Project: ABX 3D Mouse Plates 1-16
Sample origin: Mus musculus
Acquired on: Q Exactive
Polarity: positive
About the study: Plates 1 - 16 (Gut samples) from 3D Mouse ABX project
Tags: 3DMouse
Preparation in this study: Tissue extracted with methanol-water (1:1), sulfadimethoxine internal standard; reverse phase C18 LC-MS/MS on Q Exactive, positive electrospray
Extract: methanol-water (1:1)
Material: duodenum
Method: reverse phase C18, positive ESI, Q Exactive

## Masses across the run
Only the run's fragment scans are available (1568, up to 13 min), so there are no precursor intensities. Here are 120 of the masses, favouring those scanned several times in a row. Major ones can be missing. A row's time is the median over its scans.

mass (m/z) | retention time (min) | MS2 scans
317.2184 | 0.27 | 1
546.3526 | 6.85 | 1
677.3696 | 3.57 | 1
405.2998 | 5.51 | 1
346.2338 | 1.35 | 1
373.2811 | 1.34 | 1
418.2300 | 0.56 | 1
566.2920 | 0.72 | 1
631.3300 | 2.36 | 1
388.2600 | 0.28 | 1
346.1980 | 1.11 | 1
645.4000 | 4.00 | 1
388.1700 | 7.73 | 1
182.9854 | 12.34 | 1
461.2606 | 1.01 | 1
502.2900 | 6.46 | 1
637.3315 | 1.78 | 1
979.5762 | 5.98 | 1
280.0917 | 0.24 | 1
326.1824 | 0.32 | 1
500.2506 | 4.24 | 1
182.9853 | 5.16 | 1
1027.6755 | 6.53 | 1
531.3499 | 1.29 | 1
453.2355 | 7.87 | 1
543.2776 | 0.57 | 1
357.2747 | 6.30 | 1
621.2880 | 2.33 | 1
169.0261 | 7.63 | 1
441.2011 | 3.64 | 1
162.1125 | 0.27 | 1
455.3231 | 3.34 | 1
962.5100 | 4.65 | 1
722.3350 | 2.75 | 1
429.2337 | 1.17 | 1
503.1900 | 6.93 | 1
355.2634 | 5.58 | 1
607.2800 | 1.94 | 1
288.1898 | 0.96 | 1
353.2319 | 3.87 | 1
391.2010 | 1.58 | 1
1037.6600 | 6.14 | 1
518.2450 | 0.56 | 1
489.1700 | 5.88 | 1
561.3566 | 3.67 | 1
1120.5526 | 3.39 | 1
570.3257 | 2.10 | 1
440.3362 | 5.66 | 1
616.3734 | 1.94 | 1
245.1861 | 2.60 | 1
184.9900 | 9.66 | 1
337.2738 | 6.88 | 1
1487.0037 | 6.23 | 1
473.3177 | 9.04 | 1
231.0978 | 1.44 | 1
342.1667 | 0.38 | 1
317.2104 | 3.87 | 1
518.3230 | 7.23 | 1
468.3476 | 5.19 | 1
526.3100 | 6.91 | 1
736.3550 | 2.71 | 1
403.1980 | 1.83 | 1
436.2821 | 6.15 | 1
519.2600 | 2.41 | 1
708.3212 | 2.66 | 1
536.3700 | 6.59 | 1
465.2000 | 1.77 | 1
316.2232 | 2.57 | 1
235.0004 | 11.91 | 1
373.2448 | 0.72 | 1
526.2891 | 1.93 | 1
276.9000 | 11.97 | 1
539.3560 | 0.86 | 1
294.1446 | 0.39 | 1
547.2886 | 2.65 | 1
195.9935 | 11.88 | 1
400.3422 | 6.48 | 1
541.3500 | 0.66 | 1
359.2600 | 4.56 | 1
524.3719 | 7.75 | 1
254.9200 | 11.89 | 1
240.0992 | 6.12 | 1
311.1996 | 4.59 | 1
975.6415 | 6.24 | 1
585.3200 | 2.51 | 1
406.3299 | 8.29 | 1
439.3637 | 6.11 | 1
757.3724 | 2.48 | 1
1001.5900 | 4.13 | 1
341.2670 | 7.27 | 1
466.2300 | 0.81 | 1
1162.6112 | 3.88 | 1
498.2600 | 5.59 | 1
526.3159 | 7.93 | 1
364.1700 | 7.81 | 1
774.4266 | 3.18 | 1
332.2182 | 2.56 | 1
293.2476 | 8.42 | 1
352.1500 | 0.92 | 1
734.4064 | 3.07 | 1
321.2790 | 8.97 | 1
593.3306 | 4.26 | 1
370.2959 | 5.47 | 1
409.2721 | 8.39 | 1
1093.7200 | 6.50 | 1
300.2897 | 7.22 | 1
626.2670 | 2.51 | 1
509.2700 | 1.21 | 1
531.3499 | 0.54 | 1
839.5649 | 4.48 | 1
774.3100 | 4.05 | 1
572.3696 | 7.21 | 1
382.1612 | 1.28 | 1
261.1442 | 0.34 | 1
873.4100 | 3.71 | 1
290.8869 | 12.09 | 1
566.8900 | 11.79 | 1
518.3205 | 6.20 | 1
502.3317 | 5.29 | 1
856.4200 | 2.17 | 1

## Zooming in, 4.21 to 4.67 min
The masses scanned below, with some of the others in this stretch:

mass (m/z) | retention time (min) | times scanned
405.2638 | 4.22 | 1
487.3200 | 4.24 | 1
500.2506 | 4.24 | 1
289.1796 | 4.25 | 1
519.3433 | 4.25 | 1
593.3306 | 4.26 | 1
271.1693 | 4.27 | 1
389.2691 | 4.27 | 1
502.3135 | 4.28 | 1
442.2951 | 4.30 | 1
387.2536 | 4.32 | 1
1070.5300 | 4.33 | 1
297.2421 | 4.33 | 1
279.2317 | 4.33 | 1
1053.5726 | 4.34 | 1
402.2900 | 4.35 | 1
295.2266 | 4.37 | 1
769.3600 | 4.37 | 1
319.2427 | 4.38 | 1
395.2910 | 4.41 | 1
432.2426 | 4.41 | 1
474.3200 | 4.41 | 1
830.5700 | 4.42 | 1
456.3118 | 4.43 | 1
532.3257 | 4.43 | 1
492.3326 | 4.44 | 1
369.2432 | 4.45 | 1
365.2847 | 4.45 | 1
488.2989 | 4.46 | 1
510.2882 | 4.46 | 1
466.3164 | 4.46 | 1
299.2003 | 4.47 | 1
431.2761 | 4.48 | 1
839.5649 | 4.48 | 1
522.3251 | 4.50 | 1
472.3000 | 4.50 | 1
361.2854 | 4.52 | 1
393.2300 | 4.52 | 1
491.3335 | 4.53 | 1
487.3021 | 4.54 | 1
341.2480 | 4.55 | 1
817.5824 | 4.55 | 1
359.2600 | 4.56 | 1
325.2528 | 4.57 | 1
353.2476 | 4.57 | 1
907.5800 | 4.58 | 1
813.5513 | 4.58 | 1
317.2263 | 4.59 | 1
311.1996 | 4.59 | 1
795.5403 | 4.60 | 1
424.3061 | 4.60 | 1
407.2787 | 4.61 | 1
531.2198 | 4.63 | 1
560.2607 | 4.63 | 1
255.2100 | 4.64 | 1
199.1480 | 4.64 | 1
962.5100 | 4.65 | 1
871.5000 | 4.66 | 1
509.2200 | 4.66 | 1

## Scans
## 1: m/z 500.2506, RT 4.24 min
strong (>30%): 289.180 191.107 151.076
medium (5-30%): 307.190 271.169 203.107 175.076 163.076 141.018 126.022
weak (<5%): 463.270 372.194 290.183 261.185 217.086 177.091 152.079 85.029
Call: Likely formula C24H34O10 ([M+NH4]+, ion C24H38NO10+).
Fragment ions:
m/z 141.018 C6H5O4+
m/z 151.076 C9H11O2+
m/z 163.076 C10H11O2+
m/z 175.076 C11H11O2+
m/z 177.091 C11H13O2+
m/z 191.107 C12H15O2+
m/z 203.107 C13H15O2+
m/z 217.086 C13H13O3+
m/z 261.185 C17H25O2+
m/z 271.169 C18H23O2+
m/z 289.180 C18H25O3+
m/z 307.190 C18H27O4+ (C6H11NO6 lost)

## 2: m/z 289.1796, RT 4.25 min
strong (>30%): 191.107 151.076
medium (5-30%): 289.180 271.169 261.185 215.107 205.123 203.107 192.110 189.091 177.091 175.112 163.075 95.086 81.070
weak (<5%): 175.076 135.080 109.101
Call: Composition C18H25O3+; not identified further.
Fragment ions:
m/z 81.070 C6H9+
m/z 95.086 C7H11+ (C11H14O3 lost)
m/z 109.101 C8H13+ (C10H12O3 lost)
m/z 151.076 C9H11O2+ (C9H14O lost)
m/z 163.075 C10H11O2+ (C8H14O lost)
m/z 175.112 C12H15O+ (C6H10O2 lost)
m/z 177.091 C11H13O2+ (C7H12O lost)
m/z 189.091 C12H13O2+ (C6H12O lost)
m/z 191.107 C12H15O2+ (C6H10O lost)
m/z 203.107 C13H15O2+ (C5H10O lost)
m/z 205.123 C13H17O2+ (C5H8O lost)
m/z 215.107 C14H15O2+ (C4H10O lost)
m/z 261.185 C17H25O2+ (CO lost)
m/z 271.169 C18H23O2+ (H2O lost)
m/z 289.180 precursor

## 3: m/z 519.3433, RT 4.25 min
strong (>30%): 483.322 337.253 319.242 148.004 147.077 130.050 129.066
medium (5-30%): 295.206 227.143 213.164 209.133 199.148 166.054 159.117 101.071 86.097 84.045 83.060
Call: Composition C29H47N2O6+; not identified further.
Fragment ions:
m/z 83.060 C4H7N2+
m/z 84.045 C4H6NO+
m/z 86.097 C5H12N+
m/z 101.071 C4H9N2O+
m/z 129.066 C5H9N2O2+
m/z 130.050 C5H8NO3+
m/z 147.077 C5H11N2O3+
m/z 159.117 C12H15+
m/z 199.148 C15H19+
m/z 209.133 C16H17+
m/z 213.164 C16H21+
m/z 227.143 C16H19O+
m/z 295.206 C21H27O+
m/z 337.253 C24H33O+ (C5H14N2O5 lost)
m/z 483.322 C29H43N2O4+ (2 H2O lost)

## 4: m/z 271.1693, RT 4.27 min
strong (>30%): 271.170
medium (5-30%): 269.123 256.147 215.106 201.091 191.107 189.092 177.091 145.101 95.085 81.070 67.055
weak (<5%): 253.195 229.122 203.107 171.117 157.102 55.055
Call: Composition C18H23O2+; not identified further.
Fragment ions:
m/z 55.055 C4H7+
m/z 67.055 C5H7+
m/z 81.070 C6H9+ (C12H14O2 lost)
m/z 95.085 C7H11+ (C11H12O2 lost)
m/z 145.101 C11H13+ (C7H10O2 lost)
m/z 157.102 C12H13+ (C6H10O2 lost)
m/z 171.117 C13H15+ (C5H8O2 lost)
m/z 177.091 C11H13O2+ (C7H10 lost)
m/z 189.092 C12H13O2+ (C6H10 lost)
m/z 191.107 C12H15O2+ (C6H8 lost)
m/z 201.091 C13H13O2+ (C5H10 lost)
m/z 203.107 C13H15O2+ (C5H8 lost)
m/z 215.106 C14H15O2+ (C4H8 lost)
m/z 229.122 C15H17O2+ (C3H6 lost)
m/z 256.147 C17H20O2+•
m/z 271.170 precursor

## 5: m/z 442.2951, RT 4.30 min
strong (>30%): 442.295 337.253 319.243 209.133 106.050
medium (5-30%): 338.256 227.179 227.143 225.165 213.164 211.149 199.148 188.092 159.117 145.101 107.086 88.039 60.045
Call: Level 3: related to the [M+H-2H2O]+ ion of Ser-DCA, CC(CCC(=O)NC(CO)C(=O)O)C1CCC2C3CCC4CC(O)CCC4(C)C3CC(O)C12C, with -H2 (-2.0157 Da). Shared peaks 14, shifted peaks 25. Ion formula C27H40NO4+. Treat the relationship as a lead only.
Fragment ions:
m/z 88.039 C3H6NO2+
m/z 106.050 C3H8NO3+
m/z 107.086 C8H11+
m/z 145.101 C11H13+
m/z 159.117 C12H15+
m/z 188.092 C8H14NO4+
m/z 199.148 C15H19+
m/z 209.133 C16H17+
m/z 211.149 C16H19+
m/z 213.164 C16H21+
m/z 225.165 C17H21+
m/z 227.143 C16H19O+
m/z 319.243 C24H31+ (C3H9NO4 lost)
m/z 337.253 C24H33O+ (C3H7NO3 lost)
m/z 442.295 precursor

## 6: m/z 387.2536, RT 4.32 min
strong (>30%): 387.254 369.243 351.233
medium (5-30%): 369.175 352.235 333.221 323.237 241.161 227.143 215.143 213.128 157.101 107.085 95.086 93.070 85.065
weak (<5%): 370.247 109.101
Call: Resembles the [M+H-2H2O]+ spectrum of 3alpha,6beta,7beta,12alpha-Tetrahydroxy-5beta-cholan-24-oic Acid (CC(CCC(=O)O)C1CCC2C3C(O)C(O)C4CC(O)CCC4(C)C3CC(O)C12C, m/z 389.2686); the precursor differs by -H2. 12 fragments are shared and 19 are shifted. Ion formula C24H35O4+. Treat the relationship as a lead only.
Fragment ions:
m/z 93.070 C7H9+
m/z 95.086 C7H11+
m/z 107.085 C8H11+
m/z 157.101 C12H13+
m/z 213.128 C15H17O+ (C9H18O3 lost)
m/z 215.143 C15H19O+ (C9H16O3 lost)
m/z 227.143 C16H19O+ (C8H16O3 lost)
m/z 323.237 C23H31O+ (CH2O2 + H2O lost)
m/z 333.221 C24H29O+ (3 H2O lost)
m/z 351.233 C24H31O2+ (2 H2O lost)
m/z 369.243 C24H33O3+ (H2O lost)
m/z 387.254 precursor

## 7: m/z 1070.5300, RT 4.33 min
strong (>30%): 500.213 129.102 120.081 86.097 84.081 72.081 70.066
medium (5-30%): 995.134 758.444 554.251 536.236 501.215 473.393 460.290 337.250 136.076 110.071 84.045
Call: Low-mass fragments fit 136.076 C8H10NO+, 120.081 C8H10N+, 110.071 C5H8N3+, 86.097 C5H12N+, 84.081 C5H10N+, 84.045 C4H6NO+, 72.081 C4H10N+, 70.066 C4H8N+. Possible markers: 136.076 (tyrosine immonium), 120.081 (phenylalanine immonium), 110.071 (histidine immonium).

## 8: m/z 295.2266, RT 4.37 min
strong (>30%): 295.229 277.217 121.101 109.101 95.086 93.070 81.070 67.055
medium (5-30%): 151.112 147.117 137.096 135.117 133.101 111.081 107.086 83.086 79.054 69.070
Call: Lipid FA 18:3;O (C18H30O3, [M+H]+), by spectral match. The places of the oxygens and of any double bond are not determined.
Fragment ions:
m/z 67.055 C5H7+
m/z 69.070 C5H9+
m/z 79.054 C6H7+
m/z 81.070 C6H9+
m/z 83.086 C6H11+
m/z 93.070 C7H9+
m/z 95.086 C7H11+
m/z 107.086 C8H11+ (C10H20O3 lost)
m/z 109.101 C8H13+ (C10H18O3 lost)
m/z 121.101 C9H13+ (C9H18O3 lost)
m/z 133.101 C10H13+ (C8H18O3 lost)
m/z 135.117 C10H15+ (C8H16O3 lost)
m/z 137.096 C9H13O+ (C9H18O2 lost)
m/z 147.117 C11H15+ (C7H16O3 lost)
m/z 151.112 C10H15O+ (C8H16O2 lost)
m/z 277.217 C18H29O2+ (H2O lost)
m/z 295.229 precursor

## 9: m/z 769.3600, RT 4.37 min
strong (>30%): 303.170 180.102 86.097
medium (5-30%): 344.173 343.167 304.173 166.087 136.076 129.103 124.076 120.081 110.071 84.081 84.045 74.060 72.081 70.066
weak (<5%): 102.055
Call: Low-mass fragments fit 166.087 C9H12NO2+, 136.076 C8H10NO+, 124.076 C7H10NO+, 120.081 C8H10N+, 110.071 C5H8N3+, 86.097 C5H12N+, 84.081 C5H10N+, 84.045 C4H6NO+, 74.060 C3H8NO+, 72.081 C4H10N+, 70.066 C4H8N+. Possible markers: 86.097 (leucine or isoleucine immonium), 84.081 (lysine or pipecolate immonium), 70.066 (proline immonium).

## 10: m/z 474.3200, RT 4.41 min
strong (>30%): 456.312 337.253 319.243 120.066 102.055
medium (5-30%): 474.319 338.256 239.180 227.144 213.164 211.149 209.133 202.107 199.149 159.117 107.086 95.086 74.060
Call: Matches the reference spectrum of Thr-CA. Formula C28H47NO7, ion [M+H-2H2O]+, structure CC(O)C(NC(=O)CCC(C)C1CCC2C3C(O)CC4CC(O)CCC4(C)C3CC(O)C12C)C(=O)O. Ambiguous: Thr-bMCA (CC(O)C(NC(=O)CCC(C)C1CCC2C3C(O)C(O)C4CC(O)CCC4(C)C3CCC12C)C(=O)O) fits too.
Fragment ions:
m/z 95.086 C7H11+
m/z 102.055 C4H8NO2+
m/z 107.086 C8H11+
m/z 120.066 C4H10NO3+
m/z 159.117 C12H15+
m/z 199.149 C15H19+
m/z 202.107 C9H16NO4+
m/z 209.133 C16H17+
m/z 211.149 C16H19+
m/z 213.164 C16H21+
m/z 227.144 C16H19O+
m/z 337.253 C24H33O+ (C4H11NO4 lost)
m/z 456.312 C28H42NO4+ (H2O lost)
m/z 474.319 precursor

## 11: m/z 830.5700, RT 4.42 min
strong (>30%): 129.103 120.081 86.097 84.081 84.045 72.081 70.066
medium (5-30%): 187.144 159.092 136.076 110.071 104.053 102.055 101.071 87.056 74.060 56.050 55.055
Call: Low-mass fragments fit 159.092 C10H11N2+, 136.076 C8H10NO+, 120.081 C8H10N+, 110.071 C5H8N3+, 102.055 C4H8NO2+, 101.071 C4H9N2O+, 87.056 C3H7N2O+, 86.097 C5H12N+, 84.081 C5H10N+, 84.045 C4H6NO+, 74.060 C3H8NO+, 72.081 C4H10N+, 70.066 C4H8N+, 56.050 C3H6N+, 55.055 C4H7+. Possible markers: 136.076 (tyrosine immonium), 120.081 (phenylalanine immonium), 110.071 (histidine immonium).

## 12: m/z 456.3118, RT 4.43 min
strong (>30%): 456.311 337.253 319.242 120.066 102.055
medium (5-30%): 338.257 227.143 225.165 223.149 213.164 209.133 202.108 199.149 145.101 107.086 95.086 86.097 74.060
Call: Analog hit: Thr-UDCA | CC(O)C(NC(=O)CCC(C)C1CCC2C3C(O)CC4CC(O)CCC4(C)C3CCC12C)C(=O)O | [M+H-2H2O]+ | delta -2.0157 | -H2. (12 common, 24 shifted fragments) That gives C28H42NO4+. The formula is firmer than the structure.
Fragment ions:
m/z 95.086 C7H11+
m/z 102.055 C4H8NO2+
m/z 107.086 C8H11+
m/z 120.066 C4H10NO3+
m/z 145.101 C11H13+
m/z 199.149 C15H19+
m/z 202.108 C9H16NO4+
m/z 209.133 C16H17+
m/z 213.164 C16H21+
m/z 223.149 C17H19+
m/z 225.165 C17H21+
m/z 227.143 C16H19O+
m/z 319.242 C24H31+ (C4H11NO4 lost)
m/z 337.253 C24H33O+ (C4H9NO3 lost)
m/z 456.311 precursor

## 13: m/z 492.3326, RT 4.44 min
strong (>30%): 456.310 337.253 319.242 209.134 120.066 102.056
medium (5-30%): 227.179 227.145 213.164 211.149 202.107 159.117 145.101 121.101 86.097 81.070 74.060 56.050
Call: Composition C28H46NO6+; not identified further. Likely class: Steroids and steroid derivatives.
Fragment ions:
m/z 56.050 C3H6N+
m/z 74.060 C3H8NO+
m/z 81.070 C6H9+
m/z 86.097 C5H12N+
m/z 102.056 C4H8NO2+
m/z 120.066 C4H10NO3+
m/z 121.101 C9H13+
m/z 145.101 C11H13+
m/z 159.117 C12H15+
m/z 202.107 C9H16NO4+
m/z 209.134 C16H17+
m/z 211.149 C16H19+
m/z 213.164 C16H21+
m/z 227.179 C17H23+
m/z 456.310 C28H42NO4+ (2 H2O lost)

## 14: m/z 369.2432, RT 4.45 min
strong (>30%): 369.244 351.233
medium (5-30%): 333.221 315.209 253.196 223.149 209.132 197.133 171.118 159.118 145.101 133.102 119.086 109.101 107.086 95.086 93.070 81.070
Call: Composition C24H33O3+; not identified further.
Fragment ions:
m/z 81.070 C6H9+
m/z 93.070 C7H9+
m/z 95.086 C7H11+
m/z 107.086 C8H11+
m/z 109.101 C8H13+
m/z 119.086 C9H11+
m/z 133.102 C10H13+
m/z 145.101 C11H13+
m/z 159.118 C12H15+
m/z 171.118 C13H15+ (C11H18O3 lost)
m/z 197.133 C15H17+ (C9H16O3 lost)
m/z 209.132 C16H17+ (C8H16O3 lost)
m/z 223.149 C17H19+ (C7H14O3 lost)
m/z 253.196 C19H25+ (C5H8O3 lost)
m/z 333.221 C24H29O+ (2 H2O lost)
m/z 351.233 C24H31O2+ (H2O lost)
m/z 369.244 precursor

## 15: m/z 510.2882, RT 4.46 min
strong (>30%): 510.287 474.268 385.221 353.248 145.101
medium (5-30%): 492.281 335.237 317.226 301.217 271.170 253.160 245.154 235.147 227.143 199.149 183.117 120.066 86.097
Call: Formula only (level 4): ion C27H44NO6S+; adduct uncertain.
Fragment ions:
m/z 86.097 C5H12N+
m/z 120.066 C4H10NO3+
m/z 145.101 C11H13+
m/z 183.117 C14H15+
m/z 199.149 C15H19+
m/z 227.143 C16H19O+
m/z 245.154 C16H21O2+
m/z 271.170 C18H23O2+
m/z 301.217 C20H29O2+
m/z 317.226 C24H29+
m/z 335.237 C24H31O+
m/z 353.248 C24H33O2+
m/z 385.221 C24H33O2S+
m/z 474.268 C27H40NO4S+ (2 H2O lost)
m/z 492.281 C27H42NO5S+ (H2O lost)
m/z 510.287 precursor

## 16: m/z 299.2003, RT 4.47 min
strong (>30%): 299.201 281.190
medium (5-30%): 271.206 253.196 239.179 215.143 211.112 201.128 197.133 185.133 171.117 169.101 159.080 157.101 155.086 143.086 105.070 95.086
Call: Composition C20H27O2+; not identified further.
Fragment ions:
m/z 95.086 C7H11+
m/z 105.070 C8H9+ (C12H18O2 lost)
m/z 143.086 C11H11+ (C9H16O2 lost)
m/z 155.086 C12H11+ (C8H16O2 lost)
m/z 157.101 C12H13+ (C8H14O2 lost)
m/z 159.080 C11H11O+ (C9H16O lost)
m/z 169.101 C13H13+ (C7H14O2 lost)
m/z 171.117 C13H15+ (C7H12O2 lost)
m/z 185.133 C14H17+ (C6H10O2 lost)
m/z 197.133 C15H17+ (C5H10O2 lost)
m/z 201.128 C14H17O+ (C6H10O lost)
m/z 211.112 C15H15O+ (C5H12O lost)
m/z 215.143 C15H19O+ (C5H8O lost)
m/z 239.179 C18H23+ (C2H4O2 lost)
m/z 253.196 C19H25+ (CH2O2 lost)
m/z 271.206 C19H27O+ (CO lost)
m/z 281.190 C20H25O+ (H2O lost)
m/z 299.201 precursor

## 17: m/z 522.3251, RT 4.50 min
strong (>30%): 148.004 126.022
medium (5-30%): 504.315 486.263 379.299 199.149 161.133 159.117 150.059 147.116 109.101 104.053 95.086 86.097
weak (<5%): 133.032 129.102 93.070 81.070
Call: Composition C29H48NO5S+; not identified further. Likely class: Steroids and steroid derivatives. A better scan would help confirm this.
Fragment ions:
m/z 81.070 C6H9+
m/z 86.097 C5H12N+
m/z 93.070 C7H9+
m/z 95.086 C7H11+
m/z 104.053 C4H10NS+
m/z 109.101 C8H13+
m/z 126.022 C2H8NO3S+
m/z 133.032 C5H9O2S+
m/z 147.116 C11H15+
m/z 150.059 C5H12NO2S+
m/z 159.117 C12H15+
m/z 161.133 C12H17+
m/z 199.149 C15H19+
m/z 379.299 C27H39O+
m/z 504.315 C29H46NO4S+ (H2O lost)

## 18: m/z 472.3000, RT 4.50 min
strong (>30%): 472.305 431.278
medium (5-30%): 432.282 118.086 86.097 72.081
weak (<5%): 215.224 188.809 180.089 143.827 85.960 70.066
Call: Low-mass fragments fit 118.086 C5H12NO2+, 86.097 C5H12N+, 72.081 C4H10N+. Possible markers: 86.097 (leucine or isoleucine immonium).

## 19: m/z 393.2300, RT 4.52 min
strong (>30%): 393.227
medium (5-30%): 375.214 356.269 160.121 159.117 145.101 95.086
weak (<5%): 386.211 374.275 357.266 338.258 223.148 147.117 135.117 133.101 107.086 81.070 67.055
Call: Low-mass fragments fit 159.117 C12H15+, 147.117 C11H15+, 145.101 C11H13+, 135.117 C10H15+, 133.101 C10H13+, 107.086 C8H11+, 95.086 C7H11+, 81.070 C6H9+, 67.055 C5H7+.

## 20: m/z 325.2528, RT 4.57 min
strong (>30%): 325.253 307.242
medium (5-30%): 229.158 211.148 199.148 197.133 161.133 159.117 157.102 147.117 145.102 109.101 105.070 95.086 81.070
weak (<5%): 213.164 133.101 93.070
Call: Composition C23H33O+; not identified further.
Possible structures for C23H36O3 [M+H-2H2O]+ (probability):
CC(CC=O)C1CCC2C3C(=O)CC4CC(O)CCC4(C)C3CCC12C (in silico): 7%
CC12CCC3C(C(=O)CC4CCCCC43C)C1CCC2CCCC(=O)O: 6%
CC12CCC3C(C(=O)CC4CC(O)CCC43C)C1CCC2CCCC=O: 3%
not listed: 84%
Fragment ions:
m/z 81.070 C6H9+
m/z 93.070 C7H9+
m/z 95.086 C7H11+
m/z 105.070 C8H9+
m/z 109.101 C8H13+
m/z 133.101 C10H13+ (C13H20O lost)
m/z 145.102 C11H13+ (C12H20O lost)
m/z 147.117 C11H15+ (C12H18O lost)
m/z 157.102 C12H13+ (C11H20O lost)
m/z 159.117 C12H15+ (C11H18O lost)
m/z 161.133 C12H17+ (C11H16O lost)
m/z 197.133 C15H17+ (C8H16O lost)
m/z 199.148 C15H19+ (C8H14O lost)
m/z 211.148 C16H19+ (C7H14O lost)
m/z 213.164 C16H21+ (C7H12O lost)
m/z 229.158 C16H21O+ (C7H12 lost)
m/z 307.242 C23H31+ (H2O lost)
m/z 325.253 precursor

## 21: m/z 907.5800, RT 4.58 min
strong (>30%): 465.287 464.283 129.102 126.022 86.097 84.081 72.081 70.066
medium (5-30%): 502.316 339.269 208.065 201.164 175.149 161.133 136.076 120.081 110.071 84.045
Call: Low-mass fragments fit 161.133 C12H17+, 136.076 C8H10NO+, 120.081 C8H10N+, 110.071 C5H8N3+, 86.097 C5H12N+, 84.081 C5H10N+, 84.045 C4H6NO+, 72.081 C4H10N+, 70.066 C4H8N+. Possible markers: 136.076 (tyrosine immonium), 120.081 (phenylalanine immonium), 110.071 (histidine immonium).

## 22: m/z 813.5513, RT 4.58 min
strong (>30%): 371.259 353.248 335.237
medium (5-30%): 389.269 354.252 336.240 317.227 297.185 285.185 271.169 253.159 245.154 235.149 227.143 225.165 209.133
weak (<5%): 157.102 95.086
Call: Composition C48H77O10+; not identified further. Likely class: Steroids and steroid derivatives.
Fragment ions:
m/z 95.086 C7H11+
m/z 157.102 C12H13+
m/z 209.133 C16H17+
m/z 225.165 C17H21+
m/z 227.143 C16H19O+
m/z 235.149 C18H19+
m/z 245.154 C16H21O2+
m/z 253.159 C18H21O+
m/z 271.169 C18H23O2+
m/z 285.185 C19H25O2+
m/z 297.185 C20H25O2+
m/z 317.227 C24H29+
m/z 335.237 C24H31O+
m/z 353.248 C24H33O2+
m/z 371.259 C24H35O3+
m/z 389.269 C24H37O4+

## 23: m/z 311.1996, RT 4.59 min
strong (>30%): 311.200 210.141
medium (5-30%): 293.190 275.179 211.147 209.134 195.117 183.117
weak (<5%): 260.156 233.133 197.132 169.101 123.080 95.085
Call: Tentative composition C21H27O2+.
Fragment ions:
m/z 169.101 C13H13+ (C8H14O2 lost)
m/z 183.117 C14H15+ (C7H12O2 lost)
m/z 195.117 C15H15+ (C6H12O2 lost)
m/z 209.134 C16H17+ (C5H10O2 lost)
m/z 210.141 C16H18+•
m/z 275.179 C21H23+ (2 H2O lost)
m/z 293.190 C21H25O+ (H2O lost)
m/z 311.200 precursor

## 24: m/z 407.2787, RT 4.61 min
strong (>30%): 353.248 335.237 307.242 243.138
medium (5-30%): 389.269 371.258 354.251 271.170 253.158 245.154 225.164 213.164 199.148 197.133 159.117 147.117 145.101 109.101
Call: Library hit: 3-alpha-7-beta-12-keto; C24H38O5; [M+H]+; CC(CCC(=O)O)C1CCC2C3C(O)CC4CC(O)CCC4(C)C3CC(=O)C12C. Compound class: Lipids and lipid-like molecules / Steroids and steroid derivatives.
Fragment ions:
m/z 109.101 C8H13+
m/z 145.101 C11H13+
m/z 147.117 C11H15+
m/z 159.117 C12H15+
m/z 197.133 C15H17+
m/z 199.148 C15H19+
m/z 213.164 C16H21+ (C8H18O5 lost)
m/z 245.154 C16H21O2+ (C8H18O3 lost)
m/z 307.242 C23H31+
m/z 335.237 C24H31O+
m/z 353.248 C24H33O2+ (3 H2O lost)
m/z 371.258 C24H35O3+ (2 H2O lost)
m/z 389.269 C24H37O4+ (H2O lost)

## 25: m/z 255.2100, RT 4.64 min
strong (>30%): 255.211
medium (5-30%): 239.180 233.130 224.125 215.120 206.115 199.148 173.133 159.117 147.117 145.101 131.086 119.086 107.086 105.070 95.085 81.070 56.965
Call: Composition C19H27+; not identified further.
Possible structures (probability):
Androsterone, CC12CCC3C(CCC4CC(O)CCC43C)C1CCC2=O as [M+H-2H2O]+: 17%
CC12CCCC1C1=CC=C3C=CCCC3(C)C1CC2 as [M+H]+: 16%
not listed: 67%
Fragment ions:
m/z 81.070 C6H9+ (C13H18 lost)
m/z 95.085 C7H11+ (C12H16 lost)
m/z 105.070 C8H9+ (C11H18 lost)
m/z 107.086 C8H11+ (C11H16 lost)
m/z 119.086 C9H11+ (C10H16 lost)
m/z 131.086 C10H11+ (C9H16 lost)
m/z 145.101 C11H13+ (C8H14 lost)
m/z 147.117 C11H15+ (C8H12 lost)
m/z 159.117 C12H15+ (C7H12 lost)
m/z 173.133 C13H17+ (C6H10 lost)
m/z 199.148 C15H19+ (C4H8 lost)
m/z 239.180 C18H23+ (CH4 lost)
m/z 255.211 precursor

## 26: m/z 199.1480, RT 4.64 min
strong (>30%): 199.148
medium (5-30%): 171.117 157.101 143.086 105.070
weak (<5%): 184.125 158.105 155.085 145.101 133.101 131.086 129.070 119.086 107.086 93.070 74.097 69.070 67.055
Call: Composition C15H19+; not identified further.
Fragment ions:
m/z 67.055 C5H7+ (C10H12 lost)
m/z 69.070 C5H9+ (C10H10 lost)
m/z 93.070 C7H9+ (C8H10 lost)
m/z 105.070 C8H9+ (C7H10 lost)
m/z 107.086 C8H11+ (C7H8 lost)
m/z 119.086 C9H11+ (C6H8 lost)
m/z 129.070 C10H9+ (C5H10 lost)
m/z 131.086 C10H11+ (C5H8 lost)
m/z 133.101 C10H13+ (C5H6 lost)
m/z 143.086 C11H11+ (C4H8 lost)
m/z 145.101 C11H13+ (C4H6 lost)
m/z 155.085 C12H11+ (C3H8 lost)
m/z 157.101 C12H13+ (C3H6 lost)
m/z 171.117 C13H15+ (C2H4 lost)
m/z 199.148 precursor

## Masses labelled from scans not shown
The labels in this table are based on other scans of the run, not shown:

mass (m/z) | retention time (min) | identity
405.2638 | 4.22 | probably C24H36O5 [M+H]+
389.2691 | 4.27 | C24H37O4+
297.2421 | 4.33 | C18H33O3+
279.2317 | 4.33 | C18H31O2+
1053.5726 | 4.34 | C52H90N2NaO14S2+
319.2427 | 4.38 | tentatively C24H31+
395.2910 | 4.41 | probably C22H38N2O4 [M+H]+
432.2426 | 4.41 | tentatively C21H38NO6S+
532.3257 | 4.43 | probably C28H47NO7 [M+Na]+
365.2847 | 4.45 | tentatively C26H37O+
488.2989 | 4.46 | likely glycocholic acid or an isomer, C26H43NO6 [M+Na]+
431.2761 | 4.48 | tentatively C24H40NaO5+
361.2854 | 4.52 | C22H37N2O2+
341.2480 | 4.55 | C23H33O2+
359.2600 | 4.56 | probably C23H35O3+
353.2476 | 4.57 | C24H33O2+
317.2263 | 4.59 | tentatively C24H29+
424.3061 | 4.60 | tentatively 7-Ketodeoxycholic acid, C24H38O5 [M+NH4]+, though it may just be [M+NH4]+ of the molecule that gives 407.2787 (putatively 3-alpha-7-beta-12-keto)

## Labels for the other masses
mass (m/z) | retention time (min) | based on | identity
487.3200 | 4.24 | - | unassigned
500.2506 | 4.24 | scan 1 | probably C24H34O10 [M+NH4]+
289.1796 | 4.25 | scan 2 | C18H25O3+
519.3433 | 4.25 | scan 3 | C29H47N2O6+
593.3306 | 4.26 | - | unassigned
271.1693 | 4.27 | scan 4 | C18H23O2+
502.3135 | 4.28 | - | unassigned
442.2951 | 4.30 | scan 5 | C27H40NO4+
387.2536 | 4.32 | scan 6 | C24H35O4+
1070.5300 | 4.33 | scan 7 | unassigned
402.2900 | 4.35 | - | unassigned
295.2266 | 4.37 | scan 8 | putatively FA 18:3;O, C18H30O3 [M+H]+
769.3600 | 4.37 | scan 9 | unassigned
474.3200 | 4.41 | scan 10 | putatively Thr-CA or an isomer, C28H47NO7 [M+H-2H2O]+
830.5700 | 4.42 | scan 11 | unassigned
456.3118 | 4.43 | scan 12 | C28H42NO4+
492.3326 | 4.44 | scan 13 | C28H46NO6+
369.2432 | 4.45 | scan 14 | C24H33O3+
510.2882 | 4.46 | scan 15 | C27H44NO6S+
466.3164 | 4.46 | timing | probably [M+H]+ of the molecule that gives 488.2989 (likely glycocholic acid or an isomer)
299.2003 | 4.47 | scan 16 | C20H27O2+
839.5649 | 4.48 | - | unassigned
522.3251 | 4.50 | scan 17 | probably C29H48NO5S+
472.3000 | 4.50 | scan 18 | unassigned
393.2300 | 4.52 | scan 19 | unassigned
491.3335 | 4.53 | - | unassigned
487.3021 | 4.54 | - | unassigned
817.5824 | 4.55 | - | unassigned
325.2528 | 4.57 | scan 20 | C23H33O+
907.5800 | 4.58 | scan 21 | unassigned
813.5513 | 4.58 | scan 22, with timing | probably [2M+H]+ of the molecule that gives 407.2787 (putatively 3-alpha-7-beta-12-keto)
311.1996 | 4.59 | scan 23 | tentatively C21H27O2+
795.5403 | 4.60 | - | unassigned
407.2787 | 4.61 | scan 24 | putatively 3-alpha-7-beta-12-keto, C24H38O5 [M+H]+
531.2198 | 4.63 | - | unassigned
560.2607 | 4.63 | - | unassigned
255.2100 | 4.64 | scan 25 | C19H27+
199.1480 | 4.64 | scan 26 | C15H19+
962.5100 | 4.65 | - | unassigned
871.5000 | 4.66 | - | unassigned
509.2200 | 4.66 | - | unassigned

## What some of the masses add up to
- At 4.46 min, 2 masses probably come from one molecule, likely glycocholic acid or an isomer (C26H43NO6): 488.2989 [M+Na]+ and 466.3164 [M+H]+.
- At 4.61 min, 2 masses probably come from one molecule, putatively 3-alpha-7-beta-12-keto (C24H38O5): 407.2787 [M+H]+ and 813.5513 [2M+H]+.